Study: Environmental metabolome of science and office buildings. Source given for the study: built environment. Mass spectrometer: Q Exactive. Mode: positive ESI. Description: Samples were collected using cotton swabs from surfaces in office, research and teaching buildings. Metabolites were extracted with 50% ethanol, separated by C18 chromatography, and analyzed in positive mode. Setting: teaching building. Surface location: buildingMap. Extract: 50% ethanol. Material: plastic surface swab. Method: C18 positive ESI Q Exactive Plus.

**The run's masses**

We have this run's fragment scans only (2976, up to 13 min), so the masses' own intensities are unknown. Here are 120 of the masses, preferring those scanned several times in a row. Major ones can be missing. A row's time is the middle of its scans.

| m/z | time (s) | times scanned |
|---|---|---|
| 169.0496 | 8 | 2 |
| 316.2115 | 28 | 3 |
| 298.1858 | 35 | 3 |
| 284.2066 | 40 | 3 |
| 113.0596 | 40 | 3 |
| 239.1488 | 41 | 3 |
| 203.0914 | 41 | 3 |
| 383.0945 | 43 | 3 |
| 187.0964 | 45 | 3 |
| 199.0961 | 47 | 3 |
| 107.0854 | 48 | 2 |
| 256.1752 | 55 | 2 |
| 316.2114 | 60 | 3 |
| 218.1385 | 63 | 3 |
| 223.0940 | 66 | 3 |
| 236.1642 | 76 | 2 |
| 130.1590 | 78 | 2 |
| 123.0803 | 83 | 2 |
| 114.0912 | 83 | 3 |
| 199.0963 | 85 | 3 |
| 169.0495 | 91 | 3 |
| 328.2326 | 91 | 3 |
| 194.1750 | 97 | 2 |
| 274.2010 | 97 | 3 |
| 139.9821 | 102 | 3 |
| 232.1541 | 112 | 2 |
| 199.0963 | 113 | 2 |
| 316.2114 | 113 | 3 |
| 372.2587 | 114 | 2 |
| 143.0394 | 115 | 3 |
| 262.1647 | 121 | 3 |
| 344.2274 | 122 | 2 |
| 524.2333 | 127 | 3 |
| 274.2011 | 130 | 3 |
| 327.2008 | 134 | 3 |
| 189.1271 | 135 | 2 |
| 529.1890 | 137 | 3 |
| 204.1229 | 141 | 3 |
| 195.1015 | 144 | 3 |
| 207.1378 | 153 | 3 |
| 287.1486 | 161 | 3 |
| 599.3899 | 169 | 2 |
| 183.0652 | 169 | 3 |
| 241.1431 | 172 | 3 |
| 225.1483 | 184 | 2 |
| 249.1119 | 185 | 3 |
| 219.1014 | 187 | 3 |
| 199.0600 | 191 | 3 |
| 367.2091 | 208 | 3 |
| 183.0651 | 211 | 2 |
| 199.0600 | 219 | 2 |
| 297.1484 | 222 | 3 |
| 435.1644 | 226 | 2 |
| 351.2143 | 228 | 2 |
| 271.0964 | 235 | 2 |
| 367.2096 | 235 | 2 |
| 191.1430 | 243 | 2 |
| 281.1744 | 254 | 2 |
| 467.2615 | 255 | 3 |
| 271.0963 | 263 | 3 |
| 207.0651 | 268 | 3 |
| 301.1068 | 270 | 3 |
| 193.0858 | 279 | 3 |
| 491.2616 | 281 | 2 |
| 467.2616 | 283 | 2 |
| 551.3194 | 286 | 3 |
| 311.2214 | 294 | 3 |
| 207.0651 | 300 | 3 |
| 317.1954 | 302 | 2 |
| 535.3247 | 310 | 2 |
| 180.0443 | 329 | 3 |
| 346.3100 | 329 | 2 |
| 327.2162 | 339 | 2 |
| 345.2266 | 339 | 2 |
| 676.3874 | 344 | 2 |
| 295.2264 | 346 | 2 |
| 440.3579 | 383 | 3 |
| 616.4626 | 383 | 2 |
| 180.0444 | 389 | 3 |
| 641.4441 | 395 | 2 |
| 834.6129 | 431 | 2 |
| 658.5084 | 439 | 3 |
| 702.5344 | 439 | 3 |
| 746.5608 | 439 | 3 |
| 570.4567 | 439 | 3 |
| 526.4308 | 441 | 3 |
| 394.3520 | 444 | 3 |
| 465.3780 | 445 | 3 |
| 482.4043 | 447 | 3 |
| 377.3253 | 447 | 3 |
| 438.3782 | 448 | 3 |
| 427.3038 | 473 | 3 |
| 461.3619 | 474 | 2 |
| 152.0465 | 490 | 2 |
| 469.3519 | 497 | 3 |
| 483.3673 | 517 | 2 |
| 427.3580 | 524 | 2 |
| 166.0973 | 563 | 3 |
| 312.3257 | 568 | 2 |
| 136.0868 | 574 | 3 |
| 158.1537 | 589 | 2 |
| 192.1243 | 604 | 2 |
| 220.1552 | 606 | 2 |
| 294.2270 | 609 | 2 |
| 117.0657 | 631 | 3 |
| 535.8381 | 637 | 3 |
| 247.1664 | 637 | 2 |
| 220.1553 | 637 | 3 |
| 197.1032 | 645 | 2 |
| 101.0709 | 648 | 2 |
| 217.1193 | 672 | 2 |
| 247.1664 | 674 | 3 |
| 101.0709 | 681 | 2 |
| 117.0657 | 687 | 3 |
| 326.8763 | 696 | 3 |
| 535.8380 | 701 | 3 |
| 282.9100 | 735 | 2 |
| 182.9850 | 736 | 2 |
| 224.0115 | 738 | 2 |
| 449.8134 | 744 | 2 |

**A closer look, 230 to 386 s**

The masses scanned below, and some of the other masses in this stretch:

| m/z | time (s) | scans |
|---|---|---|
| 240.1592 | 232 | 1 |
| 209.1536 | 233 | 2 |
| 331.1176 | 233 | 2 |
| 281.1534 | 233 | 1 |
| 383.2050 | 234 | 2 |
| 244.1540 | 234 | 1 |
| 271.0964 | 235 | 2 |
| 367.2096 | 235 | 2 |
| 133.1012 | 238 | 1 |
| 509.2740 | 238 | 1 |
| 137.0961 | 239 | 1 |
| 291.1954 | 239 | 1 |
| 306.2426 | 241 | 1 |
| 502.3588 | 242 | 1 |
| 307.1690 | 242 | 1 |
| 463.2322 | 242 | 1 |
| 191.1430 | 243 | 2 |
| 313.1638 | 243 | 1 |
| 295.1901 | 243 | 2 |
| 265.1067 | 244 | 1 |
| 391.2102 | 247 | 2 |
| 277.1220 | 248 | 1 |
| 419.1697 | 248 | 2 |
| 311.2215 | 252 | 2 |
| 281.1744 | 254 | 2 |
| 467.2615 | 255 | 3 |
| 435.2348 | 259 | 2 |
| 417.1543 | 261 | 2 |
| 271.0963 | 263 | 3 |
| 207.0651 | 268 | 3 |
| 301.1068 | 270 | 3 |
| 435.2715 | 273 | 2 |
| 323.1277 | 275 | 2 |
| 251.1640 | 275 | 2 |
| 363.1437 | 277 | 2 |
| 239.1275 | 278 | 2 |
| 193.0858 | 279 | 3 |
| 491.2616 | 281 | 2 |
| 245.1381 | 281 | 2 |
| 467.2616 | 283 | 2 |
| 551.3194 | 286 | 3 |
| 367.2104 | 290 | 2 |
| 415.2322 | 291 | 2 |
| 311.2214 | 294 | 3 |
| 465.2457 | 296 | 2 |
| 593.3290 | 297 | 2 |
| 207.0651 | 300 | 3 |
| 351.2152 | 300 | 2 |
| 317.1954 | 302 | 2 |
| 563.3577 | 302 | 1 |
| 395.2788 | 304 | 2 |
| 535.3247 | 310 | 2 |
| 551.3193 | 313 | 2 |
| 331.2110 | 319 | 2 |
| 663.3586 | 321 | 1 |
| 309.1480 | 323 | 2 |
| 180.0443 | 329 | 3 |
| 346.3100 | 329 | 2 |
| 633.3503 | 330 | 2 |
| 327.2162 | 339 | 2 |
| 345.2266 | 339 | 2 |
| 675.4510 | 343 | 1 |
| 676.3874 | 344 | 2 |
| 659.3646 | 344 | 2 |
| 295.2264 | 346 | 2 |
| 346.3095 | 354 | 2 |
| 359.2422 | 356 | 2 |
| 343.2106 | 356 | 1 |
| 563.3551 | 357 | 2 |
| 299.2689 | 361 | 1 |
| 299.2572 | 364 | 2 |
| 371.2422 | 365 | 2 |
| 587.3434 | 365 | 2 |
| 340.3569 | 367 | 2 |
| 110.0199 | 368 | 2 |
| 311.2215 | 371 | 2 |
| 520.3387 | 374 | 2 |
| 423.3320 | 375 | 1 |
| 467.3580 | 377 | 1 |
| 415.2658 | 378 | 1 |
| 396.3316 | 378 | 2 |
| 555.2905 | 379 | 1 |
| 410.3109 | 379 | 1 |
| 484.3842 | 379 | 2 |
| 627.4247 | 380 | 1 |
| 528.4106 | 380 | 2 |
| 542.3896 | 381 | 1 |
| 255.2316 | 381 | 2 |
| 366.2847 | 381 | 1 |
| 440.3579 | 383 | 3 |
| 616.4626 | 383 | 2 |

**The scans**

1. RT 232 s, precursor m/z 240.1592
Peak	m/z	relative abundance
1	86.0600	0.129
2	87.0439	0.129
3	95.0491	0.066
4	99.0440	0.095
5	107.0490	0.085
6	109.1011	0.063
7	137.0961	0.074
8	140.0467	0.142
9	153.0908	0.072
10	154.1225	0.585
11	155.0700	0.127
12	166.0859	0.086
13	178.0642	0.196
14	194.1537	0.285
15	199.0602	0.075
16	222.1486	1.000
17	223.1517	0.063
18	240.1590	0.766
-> Ion formula C13H22NO3+; adduct and structure open. Estimated probability 1.00.
Peak assignments: m/z 86.0600 C4H8NO+; m/z 87.0439 C4H7O2+; m/z 95.0491 C6H7O+; m/z 99.0440 C5H7O2+; m/z 107.0490 C7H7O+; m/z 109.1011 C8H13+; m/z 137.0961 C9H13O+; m/z 140.0467 C7H8O3+•; m/z 153.0908 C9H13O2+; m/z 154.1225 C9H16NO+; m/z 155.0700 C8H11O3+; m/z 166.0859 C9H12NO2+; m/z 194.1537 C12H20NO+; m/z 222.1486 C13H20NO2+; m/z 240.1590 C13H22NO3+ (precursor)

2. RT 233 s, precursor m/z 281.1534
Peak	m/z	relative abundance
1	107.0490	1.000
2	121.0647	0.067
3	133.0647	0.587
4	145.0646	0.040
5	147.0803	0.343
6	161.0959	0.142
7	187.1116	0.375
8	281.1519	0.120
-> Ion formula C19H21O2+; adduct and structure open. Estimated probability 0.98.
Peak assignments: m/z 107.0490 C7H7O+; m/z 121.0647 C8H9O+; m/z 133.0647 C9H9O+; m/z 145.0646 C10H9O+; m/z 147.0803 C10H11O+; m/z 161.0959 C11H13O+; m/z 187.1116 C13H15O+; m/z 281.1519 C19H21O2+ (precursor)

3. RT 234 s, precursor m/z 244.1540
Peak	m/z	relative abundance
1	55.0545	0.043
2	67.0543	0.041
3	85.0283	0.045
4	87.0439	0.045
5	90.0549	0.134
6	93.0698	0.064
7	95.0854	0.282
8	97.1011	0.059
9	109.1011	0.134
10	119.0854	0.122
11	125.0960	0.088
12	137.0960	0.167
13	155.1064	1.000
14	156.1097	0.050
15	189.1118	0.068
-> Ion formula C12H22NO4+; adduct and structure open. Estimated probability 1.00.
Peak assignments: m/z 55.0545 C4H7+; m/z 67.0543 C5H7+; m/z 85.0283 C4H5O2+; m/z 87.0439 C4H7O2+; m/z 90.0549 C3H8NO2+; m/z 93.0698 C7H9+; m/z 95.0854 C7H11+; m/z 97.1011 C7H13+; m/z 109.1011 C8H13+; m/z 119.0854 C9H11+; m/z 137.0960 C9H13O+; m/z 155.1064 C9H15O2+; m/z 189.1118 C9H17O4+

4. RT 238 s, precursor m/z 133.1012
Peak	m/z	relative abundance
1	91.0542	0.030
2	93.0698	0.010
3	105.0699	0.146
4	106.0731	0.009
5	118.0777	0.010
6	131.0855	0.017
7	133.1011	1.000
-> Ion formula C10H13+; adduct and structure open. Estimated probability 1.00.
Peak assignments: m/z 91.0542 C7H7+; m/z 93.0698 C7H9+; m/z 105.0699 C8H9+; m/z 133.1011 C10H13+ (precursor)

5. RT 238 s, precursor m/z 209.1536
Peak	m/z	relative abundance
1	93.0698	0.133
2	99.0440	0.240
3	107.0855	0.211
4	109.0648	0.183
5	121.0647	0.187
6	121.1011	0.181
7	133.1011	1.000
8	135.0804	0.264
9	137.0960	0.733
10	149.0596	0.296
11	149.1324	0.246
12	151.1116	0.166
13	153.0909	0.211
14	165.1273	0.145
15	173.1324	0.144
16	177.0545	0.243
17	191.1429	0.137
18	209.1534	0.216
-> Ion formula C13H21O2+; adduct and structure open. Estimated probability 1.00.
Peak assignments: m/z 93.0698 C7H9+; m/z 99.0440 C5H7O2+; m/z 107.0855 C8H11+; m/z 109.0648 C7H9O+; m/z 121.0647 C8H9O+; m/z 121.1011 C9H13+; m/z 133.1011 C10H13+; m/z 135.0804 C9H11O+; m/z 137.0960 C9H13O+; m/z 149.1324 C11H17+; m/z 151.1116 C10H15O+; m/z 153.0909 C9H13O2+; m/z 165.1273 C11H17O+; m/z 173.1324 C13H17+; m/z 191.1429 C13H19O+; m/z 209.1534 C13H21O2+ (precursor)

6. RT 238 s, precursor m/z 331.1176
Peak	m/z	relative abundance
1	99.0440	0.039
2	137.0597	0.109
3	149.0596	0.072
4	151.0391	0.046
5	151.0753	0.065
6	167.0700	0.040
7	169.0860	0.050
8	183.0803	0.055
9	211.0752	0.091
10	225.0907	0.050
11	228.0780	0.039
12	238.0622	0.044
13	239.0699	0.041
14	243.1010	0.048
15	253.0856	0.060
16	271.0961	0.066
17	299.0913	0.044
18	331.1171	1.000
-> Ion formula C18H19O6+; adduct and structure open. Estimated probability 1.00.
Peak assignments: m/z 99.0440 C5H7O2+; m/z 137.0597 C8H9O2+; m/z 149.0596 C9H9O2+; m/z 151.0391 C8H7O3+; m/z 151.0753 C9H11O2+; m/z 167.0700 C9H11O3+; m/z 169.0860 C9H13O3+; m/z 183.0803 C13H11O+; m/z 211.0752 C14H11O2+; m/z 225.0907 C15H13O2+; m/z 228.0780 C14H12O3+•; m/z 238.0622 C15H10O3+•; m/z 239.0699 C15H11O3+; m/z 243.1010 C15H15O3+; m/z 253.0856 C16H13O3+; m/z 271.0961 C16H15O4+; m/z 299.0913 C17H15O5+; m/z 331.1171 C18H19O6+ (precursor)

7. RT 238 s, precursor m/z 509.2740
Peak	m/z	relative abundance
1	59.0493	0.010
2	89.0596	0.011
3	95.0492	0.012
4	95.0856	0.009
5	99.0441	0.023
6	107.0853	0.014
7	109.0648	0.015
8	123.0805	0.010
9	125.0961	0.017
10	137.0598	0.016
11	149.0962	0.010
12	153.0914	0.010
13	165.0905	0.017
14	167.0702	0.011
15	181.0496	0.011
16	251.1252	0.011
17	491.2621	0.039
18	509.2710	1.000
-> Level 4: C27H41O9+.
Peak assignments: m/z 59.0493 C3H7O+; m/z 89.0596 C4H9O2+; m/z 95.0492 C6H7O+; m/z 95.0856 C7H11+; m/z 99.0441 C5H7O2+; m/z 107.0853 C8H11+; m/z 109.0648 C7H9O+; m/z 123.0805 C8H11O+; m/z 137.0598 C8H9O2+; m/z 149.0962 C10H13O+; m/z 153.0914 C9H13O2+; m/z 165.0905 C10H13O2+; m/z 167.0702 C9H11O3+; m/z 181.0496 C9H9O4+; m/z 491.2621 C27H39O8+; m/z 509.2710 C27H41O9+ (precursor)

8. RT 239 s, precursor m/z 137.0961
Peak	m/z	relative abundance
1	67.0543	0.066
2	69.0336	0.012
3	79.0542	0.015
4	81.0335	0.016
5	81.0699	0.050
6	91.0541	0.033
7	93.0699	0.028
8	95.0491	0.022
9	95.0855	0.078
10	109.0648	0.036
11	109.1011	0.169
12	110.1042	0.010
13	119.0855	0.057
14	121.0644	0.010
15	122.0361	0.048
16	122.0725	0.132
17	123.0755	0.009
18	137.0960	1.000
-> Ion formula C9H13O+; adduct and structure open. Estimated probability 1.00.
Peak assignments: m/z 67.0543 C5H7+; m/z 69.0336 C4H5O+; m/z 79.0542 C6H7+; m/z 81.0335 C5H5O+; m/z 81.0699 C6H9+; m/z 91.0541 C7H7+; m/z 93.0699 C7H9+; m/z 95.0491 C6H7O+; m/z 95.0855 C7H11+; m/z 109.0648 C7H9O+; m/z 109.1011 C8H13+; m/z 119.0855 C9H11+; m/z 121.0644 C8H9O+; m/z 122.0725 C8H10O+•; m/z 137.0960 C9H13O+ (precursor)

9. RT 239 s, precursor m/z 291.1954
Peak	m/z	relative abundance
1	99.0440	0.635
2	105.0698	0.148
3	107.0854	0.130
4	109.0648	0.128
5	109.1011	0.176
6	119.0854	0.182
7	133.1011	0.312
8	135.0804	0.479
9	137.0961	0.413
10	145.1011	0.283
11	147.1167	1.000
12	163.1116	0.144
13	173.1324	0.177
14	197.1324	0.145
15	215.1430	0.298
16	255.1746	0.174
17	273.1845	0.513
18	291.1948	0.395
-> Ion formula C18H27O3+; adduct and structure open. Estimated probability 1.00.
Peak assignments: m/z 99.0440 C5H7O2+; m/z 105.0698 C8H9+; m/z 107.0854 C8H11+; m/z 109.0648 C7H9O+; m/z 109.1011 C8H13+; m/z 119.0854 C9H11+; m/z 133.1011 C10H13+; m/z 135.0804 C9H11O+; m/z 137.0961 C9H13O+; m/z 145.1011 C11H13+; m/z 147.1167 C11H15+; m/z 163.1116 C11H15O+; m/z 173.1324 C13H17+; m/z 197.1324 C15H17+; m/z 215.1430 C15H19O+; m/z 255.1746 C18H23O+; m/z 273.1845 C18H25O2+; m/z 291.1948 C18H27O3+ (precursor)

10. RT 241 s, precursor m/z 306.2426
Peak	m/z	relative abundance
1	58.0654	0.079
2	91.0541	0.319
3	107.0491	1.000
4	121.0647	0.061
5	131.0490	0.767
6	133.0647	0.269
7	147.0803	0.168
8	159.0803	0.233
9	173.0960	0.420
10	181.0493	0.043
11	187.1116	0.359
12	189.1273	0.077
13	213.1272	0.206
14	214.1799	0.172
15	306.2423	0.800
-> Likely formula C19H32NO2 ([M]+, ion C19H32NO2+). Estimated probability 0.92.
Peak assignments: m/z 58.0654 C3H8N+; m/z 91.0541 C7H7+; m/z 107.0491 C7H7O+; m/z 121.0647 C8H9O+; m/z 131.0490 C9H7O+; m/z 133.0647 C9H9O+; m/z 147.0803 C10H11O+; m/z 159.0803 C11H11O+; m/z 189.1273 C13H17O+; m/z 214.1799 C12H24NO2+; m/z 306.2423 C19H32NO2+ (precursor)
Ranked candidates for C19H32NO2 [M]+: C[N+](C)(CCCCCCCCCC(=O)O)Cc1ccccc1 (in silico): 0.14; not listed: 0.86

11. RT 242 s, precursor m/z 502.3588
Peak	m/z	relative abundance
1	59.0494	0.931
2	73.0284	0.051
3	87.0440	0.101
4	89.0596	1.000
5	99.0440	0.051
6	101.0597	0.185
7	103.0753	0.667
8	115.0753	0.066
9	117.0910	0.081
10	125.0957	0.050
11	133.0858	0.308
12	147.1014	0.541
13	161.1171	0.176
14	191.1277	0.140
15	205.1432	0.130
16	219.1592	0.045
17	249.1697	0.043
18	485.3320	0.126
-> Likely formula C23H48O10 ([M+NH4]+, ion C23H52NO10+). Estimated probability 0.96. Class: Organooxygen compounds.
Peak assignments: m/z 59.0494 C3H7O+; m/z 73.0284 C3H5O2+; m/z 87.0440 C4H7O2+; m/z 89.0596 C4H9O2+; m/z 99.0440 C5H7O2+; m/z 101.0597 C5H9O2+; m/z 103.0753 C5H11O2+; m/z 115.0753 C6H11O2+; m/z 117.0910 C6H13O2+; m/z 133.0858 C6H13O3+; m/z 147.1014 C7H15O3+; m/z 161.1171 C8H17O3+; m/z 191.1277 C9H19O4+; m/z 205.1432 C10H21O4+; m/z 219.1592 C11H23O4+; m/z 249.1697 C12H25O5+; m/z 485.3320 C23H49O10+
Ranked candidates for C23H48O10 [M+NH4]+: CCCCOCCOCCOCCOCCOCCOCCOCCOCCOCCOC: 0.20; not listed: 0.80

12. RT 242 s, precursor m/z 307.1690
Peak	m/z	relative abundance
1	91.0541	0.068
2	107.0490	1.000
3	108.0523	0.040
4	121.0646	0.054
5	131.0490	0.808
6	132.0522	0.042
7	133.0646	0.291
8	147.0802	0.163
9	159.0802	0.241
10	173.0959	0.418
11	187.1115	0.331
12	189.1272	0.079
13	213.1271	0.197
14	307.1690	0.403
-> Ion formula C21H23O2+; adduct and structure open. Estimated probability 0.98.
Peak assignments: m/z 91.0541 C7H7+; m/z 107.0490 C7H7O+; m/z 121.0646 C8H9O+; m/z 131.0490 C9H7O+; m/z 133.0646 C9H9O+; m/z 147.0802 C10H11O+; m/z 159.0802 C11H11O+; m/z 173.0959 C12H13O+; m/z 187.1115 C13H15O+; m/z 189.1272 C13H17O+; m/z 213.1271 C15H17O+; m/z 307.1690 C21H23O2+ (precursor)

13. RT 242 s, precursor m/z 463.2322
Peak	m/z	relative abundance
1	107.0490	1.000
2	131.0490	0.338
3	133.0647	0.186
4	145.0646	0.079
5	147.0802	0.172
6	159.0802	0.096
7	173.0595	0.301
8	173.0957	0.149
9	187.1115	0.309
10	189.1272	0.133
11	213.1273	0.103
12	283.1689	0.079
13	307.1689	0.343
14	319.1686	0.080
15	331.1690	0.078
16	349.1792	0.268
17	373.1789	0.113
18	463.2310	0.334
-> Tentative: 2-[1,7-bis(4-hydroxyphenyl)heptan-3-yloxy]-6-(hydroxymethyl)oxane-3,4,5-triol (C25H34O8, [M+H]+), C1(O)C(CO)OC(OC(CCCCc2ccc(O)cc2)CCc2ccc(O)cc2)C(O)C1O, or a close isomer. (Phenylpropanoids and polyketides > Diarylheptanoids).
Peak assignments: m/z 107.0490 C7H7O+; m/z 131.0490 C9H7O+; m/z 133.0647 C9H9O+; m/z 145.0646 C10H9O+; m/z 147.0802 C10H11O+; m/z 159.0802 C11H11O+; m/z 173.0595 C11H9O2+; m/z 173.0957 C12H13O+; m/z 187.1115 C13H15O+; m/z 189.1272 C13H17O+; m/z 213.1273 C15H17O+; m/z 283.1689 C19H23O2+; m/z 319.1686 C22H23O2+; m/z 349.1792 C23H25O3+; m/z 373.1789 C25H25O3+; m/z 463.2310 C25H35O8+ (precursor)

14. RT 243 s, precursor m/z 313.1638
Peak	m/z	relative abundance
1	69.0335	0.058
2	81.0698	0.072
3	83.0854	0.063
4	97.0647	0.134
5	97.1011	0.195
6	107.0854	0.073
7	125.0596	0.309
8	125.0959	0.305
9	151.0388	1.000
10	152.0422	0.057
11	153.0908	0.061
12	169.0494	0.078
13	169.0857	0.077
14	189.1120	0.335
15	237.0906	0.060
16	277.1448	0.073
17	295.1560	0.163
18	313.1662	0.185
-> Likely formula C16H24O6 ([M+H]+, ion C16H25O6+). Estimated probability 0.83.
Peak assignments: m/z 69.0335 C4H5O+; m/z 81.0698 C6H9+; m/z 83.0854 C6H11+; m/z 97.0647 C6H9O+; m/z 97.1011 C7H13+; m/z 107.0854 C8H11+; m/z 125.0596 C7H9O2+; m/z 151.0388 C8H7O3+; m/z 153.0908 C9H13O2+; m/z 169.0494 C8H9O4+; m/z 169.0857 C9H13O3+; m/z 189.1120 C9H17O4+; m/z 313.1662 C16H25O6+ (precursor)

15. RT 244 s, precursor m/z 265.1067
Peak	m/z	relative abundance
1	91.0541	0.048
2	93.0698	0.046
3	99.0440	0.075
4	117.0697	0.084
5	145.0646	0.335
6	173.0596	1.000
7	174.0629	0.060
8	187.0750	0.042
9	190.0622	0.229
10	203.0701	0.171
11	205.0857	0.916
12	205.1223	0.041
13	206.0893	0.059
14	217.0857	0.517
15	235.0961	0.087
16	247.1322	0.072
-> Ion formula C14H17O5+; adduct and structure open. Estimated probability 1.00.
Peak assignments: m/z 91.0541 C7H7+; m/z 93.0698 C7H9+; m/z 99.0440 C5H7O2+; m/z 117.0697 C9H9+; m/z 145.0646 C10H9O+; m/z 173.0596 C11H9O2+; m/z 187.0750 C12H11O2+; m/z 190.0622 C11H10O3+•; m/z 203.0701 C12H11O3+; m/z 205.0857 C12H13O3+; m/z 217.0857 C13H13O3+; m/z 235.0961 C13H15O4+

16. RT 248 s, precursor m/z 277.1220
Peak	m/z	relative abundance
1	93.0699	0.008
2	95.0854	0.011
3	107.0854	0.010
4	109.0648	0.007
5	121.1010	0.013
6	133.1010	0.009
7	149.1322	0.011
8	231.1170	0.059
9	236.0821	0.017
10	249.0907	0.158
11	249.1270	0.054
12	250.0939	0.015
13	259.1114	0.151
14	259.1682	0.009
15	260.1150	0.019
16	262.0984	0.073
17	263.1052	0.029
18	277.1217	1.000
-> Ion formula C19H17O2+; adduct and structure open. Estimated probability 1.00.
Peak assignments: m/z 93.0699 C7H9+; m/z 95.0854 C7H11+; m/z 107.0854 C8H11+; m/z 109.0648 C7H9O+; m/z 231.1170 C18H15+; m/z 236.0821 C16H12O2+•; m/z 249.0907 C17H13O2+; m/z 249.1270 C18H17O+; m/z 259.1114 C19H15O+; m/z 262.0984 C18H14O2+•; m/z 277.1217 C19H17O2+ (precursor)

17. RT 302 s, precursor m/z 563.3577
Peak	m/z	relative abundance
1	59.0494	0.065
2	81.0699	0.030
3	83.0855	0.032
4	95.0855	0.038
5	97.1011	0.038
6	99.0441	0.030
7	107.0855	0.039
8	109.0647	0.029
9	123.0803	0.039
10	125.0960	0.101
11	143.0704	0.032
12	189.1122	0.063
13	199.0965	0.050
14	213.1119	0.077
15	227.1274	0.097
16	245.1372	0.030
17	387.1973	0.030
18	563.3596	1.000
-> Precursor ion composition C32H51O8+; no structure assigned.
Peak assignments: m/z 59.0494 C3H7O+; m/z 81.0699 C6H9+; m/z 83.0855 C6H11+; m/z 95.0855 C7H11+; m/z 97.1011 C7H13+; m/z 99.0441 C5H7O2+; m/z 107.0855 C8H11+; m/z 109.0647 C7H9O+; m/z 123.0803 C8H11O+; m/z 143.0704 C7H11O3+; m/z 189.1122 C9H17O4+; m/z 199.0965 C10H15O4+; m/z 213.1119 C11H17O4+; m/z 227.1274 C12H19O4+; m/z 245.1372 C12H21O5+; m/z 563.3596 C32H51O8+ (precursor)

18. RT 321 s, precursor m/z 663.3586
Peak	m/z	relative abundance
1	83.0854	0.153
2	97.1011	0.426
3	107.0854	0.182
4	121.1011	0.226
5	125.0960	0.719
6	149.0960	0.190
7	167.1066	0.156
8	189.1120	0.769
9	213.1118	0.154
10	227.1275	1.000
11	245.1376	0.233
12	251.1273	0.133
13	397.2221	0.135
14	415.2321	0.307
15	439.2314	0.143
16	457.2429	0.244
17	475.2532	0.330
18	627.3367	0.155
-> Tentative composition C32H55O14+. Estimated probability 0.89.
Peak assignments: m/z 83.0854 C6H11+; m/z 97.1011 C7H13+; m/z 107.0854 C8H11+; m/z 121.1011 C9H13+; m/z 149.0960 C10H13O+; m/z 167.1066 C10H15O2+; m/z 189.1120 C9H17O4+; m/z 213.1118 C11H17O4+; m/z 227.1275 C12H19O4+; m/z 245.1376 C12H21O5+; m/z 251.1273 C14H19O4+; m/z 397.2221 C21H33O7+; m/z 415.2321 C21H35O8+; m/z 439.2314 C23H35O8+; m/z 457.2429 C23H37O9+; m/z 475.2532 C23H39O10+; m/z 627.3367 C32H51O12+

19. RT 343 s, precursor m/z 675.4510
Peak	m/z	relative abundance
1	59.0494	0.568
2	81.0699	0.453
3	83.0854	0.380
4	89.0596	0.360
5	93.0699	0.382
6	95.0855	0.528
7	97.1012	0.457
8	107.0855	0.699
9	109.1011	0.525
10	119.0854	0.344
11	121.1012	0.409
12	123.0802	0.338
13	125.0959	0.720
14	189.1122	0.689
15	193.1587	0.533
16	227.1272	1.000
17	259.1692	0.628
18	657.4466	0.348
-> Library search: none. Candidate ion formulas, none certain: C32H67O14+ 0.20. Fragments with one fitting formula: 123.0802 C8H11O+, 121.1012 C9H13+, 119.0854 C9H11+, 109.1011 C8H13+, 107.0855 C8H11+, 97.1012 C7H13+, 95.0855 C7H11+, 93.0699 C7H9+, 89.0596 C4H9O2+, 83.0854 C6H11+, 81.0699 C6H9+, 59.0494 C3H7O+.

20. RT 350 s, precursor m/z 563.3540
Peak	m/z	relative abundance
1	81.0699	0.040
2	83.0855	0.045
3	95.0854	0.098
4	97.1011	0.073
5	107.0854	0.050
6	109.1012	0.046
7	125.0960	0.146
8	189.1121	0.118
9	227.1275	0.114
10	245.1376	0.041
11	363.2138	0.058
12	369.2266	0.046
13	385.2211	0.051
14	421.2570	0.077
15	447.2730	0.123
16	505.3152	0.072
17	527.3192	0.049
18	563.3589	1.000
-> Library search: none. Candidate ion formulas, none certain: C27H51N2O10+ 0.16. Fragments with one fitting formula: 109.1012 C8H13+, 107.0854 C8H11+, 97.1011 C7H13+, 95.0854 C7H11+, 83.0855 C6H11+, 81.0699 C6H9+.

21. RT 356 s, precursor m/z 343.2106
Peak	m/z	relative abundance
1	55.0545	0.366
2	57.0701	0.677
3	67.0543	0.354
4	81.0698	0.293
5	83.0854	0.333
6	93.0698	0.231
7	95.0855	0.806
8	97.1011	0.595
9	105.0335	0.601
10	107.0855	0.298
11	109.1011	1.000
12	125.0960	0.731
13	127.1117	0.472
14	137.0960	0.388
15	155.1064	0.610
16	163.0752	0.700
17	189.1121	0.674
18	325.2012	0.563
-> Ion formula C18H31O6+; adduct and structure open. Estimated probability 0.96.
Peak assignments: m/z 55.0545 C4H7+; m/z 57.0701 C4H9+; m/z 67.0543 C5H7+; m/z 81.0698 C6H9+; m/z 83.0854 C6H11+; m/z 93.0698 C7H9+; m/z 95.0855 C7H11+; m/z 97.1011 C7H13+; m/z 105.0335 C7H5O+; m/z 107.0855 C8H11+; m/z 109.1011 C8H13+; m/z 127.1117 C8H15O+; m/z 137.0960 C9H13O+; m/z 155.1064 C9H15O2+; m/z 163.0752 C10H11O2+; m/z 189.1121 C9H17O4+; m/z 325.2012 C18H29O5+

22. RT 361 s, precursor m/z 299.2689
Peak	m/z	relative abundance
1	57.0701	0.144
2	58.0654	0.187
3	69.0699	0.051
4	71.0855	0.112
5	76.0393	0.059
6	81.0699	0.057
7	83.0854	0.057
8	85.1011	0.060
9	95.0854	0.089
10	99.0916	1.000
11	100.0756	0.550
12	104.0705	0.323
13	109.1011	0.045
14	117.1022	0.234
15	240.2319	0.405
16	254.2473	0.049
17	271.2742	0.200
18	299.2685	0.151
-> Tentative composition C17H35N2O2+. Estimated probability 0.84.
Peak assignments: m/z 57.0701 C4H9+; m/z 58.0654 C3H8N+; m/z 69.0699 C5H9+; m/z 71.0855 C5H11+; m/z 76.0393 C2H6NO2+; m/z 81.0699 C6H9+; m/z 83.0854 C6H11+; m/z 85.1011 C6H13+; m/z 95.0854 C7H11+; m/z 99.0916 C5H11N2+; m/z 100.0756 C5H10NO+; m/z 104.0705 C4H10NO2+; m/z 109.1011 C8H13+; m/z 117.1022 C5H13N2O+; m/z 240.2319 C15H30NO+; m/z 254.2473 C16H32NO+; m/z 271.2742 C16H35N2O+; m/z 299.2685 C17H35N2O2+ (precursor)
Ranked candidates for C17H34N2O2 [M+H]+: N-(5-amino-5-oxopentyl)dodecanamide, CCCCCCCCCCCC(=O)NCCCCC(N)=O: 0.16; CCCCCCCCCCCC(=O)NCCCNC(C)=O (in silico): 0.06; not listed: 0.78

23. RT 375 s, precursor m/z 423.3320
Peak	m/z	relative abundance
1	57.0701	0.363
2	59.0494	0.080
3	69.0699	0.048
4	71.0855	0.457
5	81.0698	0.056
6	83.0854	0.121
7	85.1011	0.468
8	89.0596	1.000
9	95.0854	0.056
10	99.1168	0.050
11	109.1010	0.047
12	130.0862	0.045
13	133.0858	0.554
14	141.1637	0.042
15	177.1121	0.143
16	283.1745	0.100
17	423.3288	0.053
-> Ion formula C22H47O7+; adduct and structure open. Estimated probability 1.00. Class: Organooxygen compounds.
Peak assignments: m/z 57.0701 C4H9+; m/z 59.0494 C3H7O+; m/z 69.0699 C5H9+; m/z 71.0855 C5H11+; m/z 81.0698 C6H9+; m/z 83.0854 C6H11+; m/z 85.1011 C6H13+; m/z 89.0596 C4H9O2+; m/z 95.0854 C7H11+; m/z 99.1168 C7H15+; m/z 109.1010 C8H13+; m/z 133.0858 C6H13O3+; m/z 141.1637 C10H21+; m/z 177.1121 C8H17O4+; m/z 283.1745 C12H27O7+; m/z 423.3288 C22H47O7+ (precursor)

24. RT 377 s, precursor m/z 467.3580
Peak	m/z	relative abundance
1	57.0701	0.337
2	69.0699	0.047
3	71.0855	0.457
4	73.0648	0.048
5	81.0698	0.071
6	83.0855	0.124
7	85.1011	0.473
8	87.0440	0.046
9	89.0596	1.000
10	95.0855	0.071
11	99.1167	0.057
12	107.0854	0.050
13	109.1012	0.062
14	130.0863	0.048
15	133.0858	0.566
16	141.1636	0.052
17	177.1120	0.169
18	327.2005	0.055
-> Tentatively CCCCCCCCCCOCCOCCOCCOCCOCCOCCOCCO or a related isomer (C24H50O8, [M+H]+). Estimated probability 0.54. Class: Organooxygen compounds.
Peak assignments: m/z 57.0701 C4H9+; m/z 69.0699 C5H9+; m/z 71.0855 C5H11+; m/z 73.0648 C4H9O+; m/z 81.0698 C6H9+; m/z 83.0855 C6H11+; m/z 85.1011 C6H13+; m/z 87.0440 C4H7O2+; m/z 89.0596 C4H9O2+; m/z 95.0855 C7H11+; m/z 99.1167 C7H15+; m/z 107.0854 C8H11+; m/z 109.1012 C8H13+; m/z 133.0858 C6H13O3+; m/z 141.1636 C10H21+; m/z 177.1120 C8H17O4+; m/z 327.2005 C14H31O8+

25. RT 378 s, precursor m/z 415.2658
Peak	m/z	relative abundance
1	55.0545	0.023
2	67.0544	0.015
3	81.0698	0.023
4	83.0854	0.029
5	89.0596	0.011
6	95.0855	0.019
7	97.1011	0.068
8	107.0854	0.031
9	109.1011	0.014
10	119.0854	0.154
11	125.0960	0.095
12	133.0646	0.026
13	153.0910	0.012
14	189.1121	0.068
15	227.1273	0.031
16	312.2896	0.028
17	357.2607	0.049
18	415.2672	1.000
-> Tentatively 2-[2-[2-[2-(2-decoxyethoxy)ethoxy]ethoxy]ethoxy]acetic acid, CCCCCCCCCCOCCOCCOCCOCCOCC(=O)O or a related isomer (C20H40O7, [M+Na]+). Estimated probability 0.67. Class: Carboxylic acids and derivatives. Another ion of the same compound would help confirm this.
Peak assignments: m/z 55.0545 C4H7+; m/z 67.0544 C5H7+; m/z 81.0698 C6H9+; m/z 83.0854 C6H11+; m/z 89.0596 C4H9O2+; m/z 95.0855 C7H11+; m/z 97.1011 C7H13+; m/z 107.0854 C8H11+; m/z 109.1011 C8H13+; m/z 119.0854 C9H11+; m/z 133.0646 C9H9O+; m/z 153.0910 C9H13O2+; m/z 189.1121 C9H17O4+; m/z 227.1273 C12H19O4+; m/z 357.2607 C18H38NaO5+; m/z 415.2672 C20H40NaO7+ (precursor)

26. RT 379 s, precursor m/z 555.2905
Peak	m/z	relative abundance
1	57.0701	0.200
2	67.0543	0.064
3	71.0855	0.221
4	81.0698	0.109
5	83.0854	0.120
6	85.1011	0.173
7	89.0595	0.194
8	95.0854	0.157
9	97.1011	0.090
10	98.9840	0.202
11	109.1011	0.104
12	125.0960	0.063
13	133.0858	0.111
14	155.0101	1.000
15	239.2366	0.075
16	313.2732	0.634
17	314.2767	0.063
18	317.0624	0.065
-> Probably LPI 16:0, C25H49O12P, as [M+H-H2O]+. Estimated probability 0.81.
Peak assignments: m/z 57.0701 C4H9+; m/z 67.0543 C5H7+; m/z 71.0855 C5H11+; m/z 81.0698 C6H9+; m/z 83.0854 C6H11+; m/z 85.1011 C6H13+; m/z 89.0595 C4H9O2+; m/z 95.0854 C7H11+; m/z 97.1011 C7H13+; m/z 98.9840 H4O4P+; m/z 109.1011 C8H13+; m/z 133.0858 C6H13O3+; m/z 155.0101 C3H8O5P+; m/z 239.2366 C16H31O+; m/z 313.2732 C19H37O3+; m/z 317.0624 C9H18O10P+

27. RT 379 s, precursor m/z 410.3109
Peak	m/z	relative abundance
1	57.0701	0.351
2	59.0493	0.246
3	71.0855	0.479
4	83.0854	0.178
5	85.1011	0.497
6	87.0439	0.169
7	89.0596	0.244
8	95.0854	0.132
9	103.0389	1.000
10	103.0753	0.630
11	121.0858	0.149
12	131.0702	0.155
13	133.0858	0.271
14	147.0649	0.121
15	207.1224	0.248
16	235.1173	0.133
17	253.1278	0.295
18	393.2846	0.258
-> Elutes with scan 25, and the two masses fit one molecule, C20H40O7, as [M+Na]+ there and [M+NH4]+ here. Likely 2-[2-[2-[2-(2-decoxyethoxy)ethoxy]ethoxy]ethoxy]acetic acid, CCCCCCCCCCOCCOCCOCCOCCOCC(=O)O or a close isomer (C20H40O7, [M+NH4]+). Estimated probability 0.70. Class: Carboxylic acids and derivatives.
Peak assignments: m/z 57.0701 C4H9+; m/z 59.0493 C3H7O+; m/z 71.0855 C5H11+; m/z 83.0854 C6H11+; m/z 85.1011 C6H13+; m/z 87.0439 C4H7O2+; m/z 89.0596 C4H9O2+; m/z 95.0854 C7H11+; m/z 103.0389 C4H7O3+; m/z 103.0753 C5H11O2+; m/z 121.0858 C5H13O3+; m/z 131.0702 C6H11O3+; m/z 133.0858 C6H13O3+; m/z 147.0649 C6H11O4+; m/z 207.1224 C9H19O5+; m/z 253.1278 C10H21O7+; m/z 393.2846 C20H41O7+

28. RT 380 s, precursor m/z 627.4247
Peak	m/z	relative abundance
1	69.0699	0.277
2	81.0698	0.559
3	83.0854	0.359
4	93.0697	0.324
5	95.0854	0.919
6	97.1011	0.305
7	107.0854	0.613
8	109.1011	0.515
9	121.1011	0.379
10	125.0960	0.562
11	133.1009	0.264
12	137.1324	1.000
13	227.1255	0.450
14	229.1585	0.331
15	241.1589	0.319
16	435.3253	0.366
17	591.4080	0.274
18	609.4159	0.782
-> Tentative composition C38H59O7+. A better scan would help confirm this. Estimated probability 0.81.
Peak assignments: m/z 69.0699 C5H9+; m/z 81.0698 C6H9+; m/z 83.0854 C6H11+; m/z 93.0697 C7H9+; m/z 95.0854 C7H11+; m/z 97.1011 C7H13+; m/z 107.0854 C8H11+; m/z 109.1011 C8H13+; m/z 121.1011 C9H13+; m/z 133.1009 C10H13+; m/z 137.1324 C10H17+; m/z 229.1585 C16H21O+; m/z 241.1589 C17H21O+; m/z 435.3253 C30H43O2+; m/z 609.4159 C38H57O6+

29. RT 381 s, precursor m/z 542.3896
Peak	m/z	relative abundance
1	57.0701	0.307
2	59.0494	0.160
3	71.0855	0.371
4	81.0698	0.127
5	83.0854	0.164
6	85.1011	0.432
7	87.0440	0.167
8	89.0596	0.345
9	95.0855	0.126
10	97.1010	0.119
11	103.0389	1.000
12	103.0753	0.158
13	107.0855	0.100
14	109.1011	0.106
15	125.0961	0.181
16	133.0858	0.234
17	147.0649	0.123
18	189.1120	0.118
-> Tentatively CCCCCCCCCCOCCOCCOCCOCCOCCOCCOCCOCC(=O)O or a related isomer (C26H52O10, [M+NH4]+). Estimated probability 0.58. Class: Carboxylic acids and derivatives.
Peak assignments: m/z 57.0701 C4H9+; m/z 59.0494 C3H7O+; m/z 71.0855 C5H11+; m/z 81.0698 C6H9+; m/z 83.0854 C6H11+; m/z 85.1011 C6H13+; m/z 87.0440 C4H7O2+; m/z 89.0596 C4H9O2+; m/z 95.0855 C7H11+; m/z 97.1010 C7H13+; m/z 103.0389 C4H7O3+; m/z 103.0753 C5H11O2+; m/z 107.0855 C8H11+; m/z 109.1011 C8H13+; m/z 133.0858 C6H13O3+; m/z 147.0649 C6H11O4+; m/z 189.1120 C9H17O4+

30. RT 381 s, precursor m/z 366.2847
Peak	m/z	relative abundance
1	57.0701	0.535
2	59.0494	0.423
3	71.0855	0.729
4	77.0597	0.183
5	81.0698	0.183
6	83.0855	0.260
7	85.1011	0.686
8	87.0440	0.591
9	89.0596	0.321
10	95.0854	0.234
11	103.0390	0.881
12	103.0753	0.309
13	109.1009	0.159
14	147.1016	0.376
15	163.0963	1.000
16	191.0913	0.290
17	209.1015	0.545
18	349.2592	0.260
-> Likely formula C18H36O6 ([M+NH4]+, ion C18H40NO6+). Estimated probability 0.96. Class: Carboxylic acids and derivatives.
Peak assignments: m/z 57.0701 C4H9+; m/z 59.0494 C3H7O+; m/z 71.0855 C5H11+; m/z 77.0597 C3H9O2+; m/z 81.0698 C6H9+; m/z 83.0855 C6H11+; m/z 85.1011 C6H13+; m/z 87.0440 C4H7O2+; m/z 89.0596 C4H9O2+; m/z 95.0854 C7H11+; m/z 103.0390 C4H7O3+; m/z 103.0753 C5H11O2+; m/z 109.1009 C8H13+; m/z 147.1016 C7H15O3+; m/z 163.0963 C7H15O4+; m/z 191.0913 C8H15O5+; m/z 209.1015 C8H17O6+; m/z 349.2592 C18H37O6+
Ranked candidates for C18H36O6 [M+NH4]+: 2-[2-[2-(2-decoxyethoxy)ethoxy]ethoxy]acetic acid, CCCCCCCCCCOCCOCCOCCOCC(=O)O: 0.44; not listed: 0.56

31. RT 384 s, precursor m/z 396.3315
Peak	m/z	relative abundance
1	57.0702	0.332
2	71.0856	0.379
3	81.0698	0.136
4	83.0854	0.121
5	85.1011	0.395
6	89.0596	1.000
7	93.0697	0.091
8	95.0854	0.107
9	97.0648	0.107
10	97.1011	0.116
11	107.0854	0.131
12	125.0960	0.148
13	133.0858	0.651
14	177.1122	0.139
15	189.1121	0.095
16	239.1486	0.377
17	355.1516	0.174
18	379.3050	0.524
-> Tentatively 2-[2-[2-[2-(2-decoxyethoxy)ethoxy]ethoxy]ethoxy]ethanol, CCCCCCCCCCOCCOCCOCCOCCOCCO or a related isomer (C20H42O6, [M+NH4]+). Estimated probability 0.51. Class: Organooxygen compounds.
Peak assignments: m/z 57.0702 C4H9+; m/z 71.0856 C5H11+; m/z 81.0698 C6H9+; m/z 83.0854 C6H11+; m/z 85.1011 C6H13+; m/z 89.0596 C4H9O2+; m/z 93.0697 C7H9+; m/z 95.0854 C7H11+; m/z 97.0648 C6H9O+; m/z 97.1011 C7H13+; m/z 107.0854 C8H11+; m/z 133.0858 C6H13O3+; m/z 177.1122 C8H17O4+; m/z 189.1121 C9H17O4+; m/z 239.1486 C10H23O6+; m/z 379.3050 C20H43O6+
Ranked candidates for C20H42O6 [M+NH4]+: 2-[2-[2-[2-(2-decoxyethoxy)ethoxy]ethoxy]ethoxy]ethanol, CCCCCCCCCCOCCOCCOCCOCCOCCO: 0.42; CCCCCCC(C)CCOCCOCCOCCOCCOCCO: 0.03; not listed: 0.55

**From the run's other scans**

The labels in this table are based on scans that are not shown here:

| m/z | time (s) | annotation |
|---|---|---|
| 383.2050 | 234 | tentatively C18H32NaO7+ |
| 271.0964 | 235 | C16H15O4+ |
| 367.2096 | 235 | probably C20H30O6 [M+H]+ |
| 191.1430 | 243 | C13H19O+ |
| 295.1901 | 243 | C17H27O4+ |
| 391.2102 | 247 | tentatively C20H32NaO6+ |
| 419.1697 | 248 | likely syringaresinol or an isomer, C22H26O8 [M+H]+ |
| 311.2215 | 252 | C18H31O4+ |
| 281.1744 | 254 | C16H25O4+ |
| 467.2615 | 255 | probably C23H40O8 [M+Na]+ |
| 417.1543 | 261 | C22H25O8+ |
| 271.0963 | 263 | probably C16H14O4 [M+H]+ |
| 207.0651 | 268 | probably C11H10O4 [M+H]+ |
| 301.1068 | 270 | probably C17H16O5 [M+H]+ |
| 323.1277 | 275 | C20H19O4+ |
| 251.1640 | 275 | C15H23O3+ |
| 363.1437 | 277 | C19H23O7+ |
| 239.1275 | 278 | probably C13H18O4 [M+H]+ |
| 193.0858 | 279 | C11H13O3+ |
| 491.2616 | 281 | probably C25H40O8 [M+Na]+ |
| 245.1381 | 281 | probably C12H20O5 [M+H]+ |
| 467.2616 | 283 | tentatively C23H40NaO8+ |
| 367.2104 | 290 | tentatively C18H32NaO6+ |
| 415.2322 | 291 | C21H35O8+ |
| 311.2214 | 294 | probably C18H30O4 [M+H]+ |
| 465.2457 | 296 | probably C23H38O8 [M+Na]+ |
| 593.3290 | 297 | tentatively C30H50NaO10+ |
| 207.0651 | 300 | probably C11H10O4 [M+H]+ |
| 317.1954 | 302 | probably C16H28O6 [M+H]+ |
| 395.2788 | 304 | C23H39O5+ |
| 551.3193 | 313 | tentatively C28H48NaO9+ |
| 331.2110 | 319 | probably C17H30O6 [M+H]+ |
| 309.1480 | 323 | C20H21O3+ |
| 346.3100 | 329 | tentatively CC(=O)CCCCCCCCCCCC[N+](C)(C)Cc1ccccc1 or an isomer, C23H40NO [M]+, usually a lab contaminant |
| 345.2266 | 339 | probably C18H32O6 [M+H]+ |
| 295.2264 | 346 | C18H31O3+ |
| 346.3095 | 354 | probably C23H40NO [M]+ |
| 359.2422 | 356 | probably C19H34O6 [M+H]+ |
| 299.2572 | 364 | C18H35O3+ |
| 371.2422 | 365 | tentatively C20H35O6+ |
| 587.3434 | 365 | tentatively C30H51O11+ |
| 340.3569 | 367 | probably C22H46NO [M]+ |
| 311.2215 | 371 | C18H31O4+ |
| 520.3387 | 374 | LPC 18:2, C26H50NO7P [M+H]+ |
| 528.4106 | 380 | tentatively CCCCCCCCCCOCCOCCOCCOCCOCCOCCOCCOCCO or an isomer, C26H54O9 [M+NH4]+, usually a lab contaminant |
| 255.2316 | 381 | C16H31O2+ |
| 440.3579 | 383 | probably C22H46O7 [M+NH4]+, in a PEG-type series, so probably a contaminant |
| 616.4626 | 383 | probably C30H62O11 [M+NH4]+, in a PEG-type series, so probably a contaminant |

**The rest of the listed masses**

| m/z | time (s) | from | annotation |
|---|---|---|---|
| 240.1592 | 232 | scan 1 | C13H22NO3+ |
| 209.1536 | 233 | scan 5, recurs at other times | C13H21O2+ (perhaps background, or a peak's tail) |
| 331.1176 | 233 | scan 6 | C18H19O6+ |
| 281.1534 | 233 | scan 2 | C19H21O2+ |
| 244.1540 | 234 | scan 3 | C12H22NO4+ |
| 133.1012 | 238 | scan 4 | C10H13+ |
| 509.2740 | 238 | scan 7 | C27H41O9+ |
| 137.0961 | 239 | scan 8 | C9H13O+ |
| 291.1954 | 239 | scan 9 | C18H27O3+ |
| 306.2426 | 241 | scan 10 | probably C19H32NO2 [M]+ |
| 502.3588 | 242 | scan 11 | probably C23H48O10 [M+NH4]+ |
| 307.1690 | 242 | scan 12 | C21H23O2+ |
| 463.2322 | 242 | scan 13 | tentatively 2-[1,7-bis(4-hydroxyphenyl)heptan-3-yloxy]-6-(hydroxymethyl)oxane-3,4,5-triol or an isomer, C25H34O8 [M+H]+ |
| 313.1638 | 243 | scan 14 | probably C16H24O6 [M+H]+ |
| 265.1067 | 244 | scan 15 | C14H17O5+ |
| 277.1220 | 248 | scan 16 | C19H17O2+ |
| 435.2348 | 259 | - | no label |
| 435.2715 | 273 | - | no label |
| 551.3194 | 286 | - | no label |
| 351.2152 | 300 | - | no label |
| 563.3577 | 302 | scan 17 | C32H51O8+ |
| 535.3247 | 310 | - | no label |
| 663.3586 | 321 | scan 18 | tentatively C32H55O14+ |
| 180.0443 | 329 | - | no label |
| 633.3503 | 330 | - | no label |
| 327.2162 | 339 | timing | probably [M+H-H2O]+ of the molecule that gives 345.2266 (C18H32O6) |
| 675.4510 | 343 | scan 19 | no label |
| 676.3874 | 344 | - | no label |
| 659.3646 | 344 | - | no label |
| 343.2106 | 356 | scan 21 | C18H31O6+ |
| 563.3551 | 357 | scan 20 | no label |
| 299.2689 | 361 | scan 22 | tentatively C17H35N2O2+ |
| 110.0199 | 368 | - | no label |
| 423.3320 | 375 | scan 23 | C22H47O7+ |
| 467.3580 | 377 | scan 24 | tentatively CCCCCCCCCCOCCOCCOCCOCCOCCOCCOCCO or an isomer, C24H50O8 [M+H]+, usually a lab contaminant |
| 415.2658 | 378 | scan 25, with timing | probably [M+Na]+ of the molecule that gives 410.3109 (C20H40O7), usually a lab contaminant |
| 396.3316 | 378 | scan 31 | tentatively 2-[2-[2-[2-(2-decoxyethoxy)ethoxy]ethoxy]ethoxy]ethanol or an isomer, C20H42O6 [M+NH4]+, usually a lab contaminant |
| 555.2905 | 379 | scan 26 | likely LPI 16:0, C25H49O12P [M+H-H2O]+ |
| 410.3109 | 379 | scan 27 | likely 2-[2-[2-[2-(2-decoxyethoxy)ethoxy]ethoxy]ethoxy]acetic acid or an isomer, C20H40O7 [M+NH4]+, usually a lab contaminant |
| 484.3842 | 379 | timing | probably [M+NH4]+ of the molecule that gives 467.3580 (tentatively CCCCCCCCCCOCCOCCOCCOCCOCCOCCOCCO or an isomer), usually a lab contaminant |
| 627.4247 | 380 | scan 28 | tentatively C38H59O7+ |
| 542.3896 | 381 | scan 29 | tentatively CCCCCCCCCCOCCOCCOCCOCCOCCOCCOCCOCC(=O)O or an isomer, C26H52O10 [M+NH4]+, usually a lab contaminant |
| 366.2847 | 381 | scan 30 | probably C18H36O6 [M+NH4]+ |

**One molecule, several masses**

- At 339 s, 2 masses probably come from one molecule, C18H32O6: 345.2266 [M+H]+ and 327.2162 [M+H-H2O]+.
- At 377 s, 2 masses probably come from one molecule, tentatively CCCCCCCCCCOCCOCCOCCOCCOCCOCCOCCO or an isomer (C24H50O8), usually a lab contaminant: 467.3580 [M+H]+ and 484.3842 [M+NH4]+.
- At 379 s, 2 masses probably come from one molecule, likely 2-[2-[2-[2-(2-decoxyethoxy)ethoxy]ethoxy]ethoxy]acetic acid or an isomer (C20H40O7), usually a lab contaminant: 410.3109 [M+NH4]+ and 415.2658 [M+Na]+.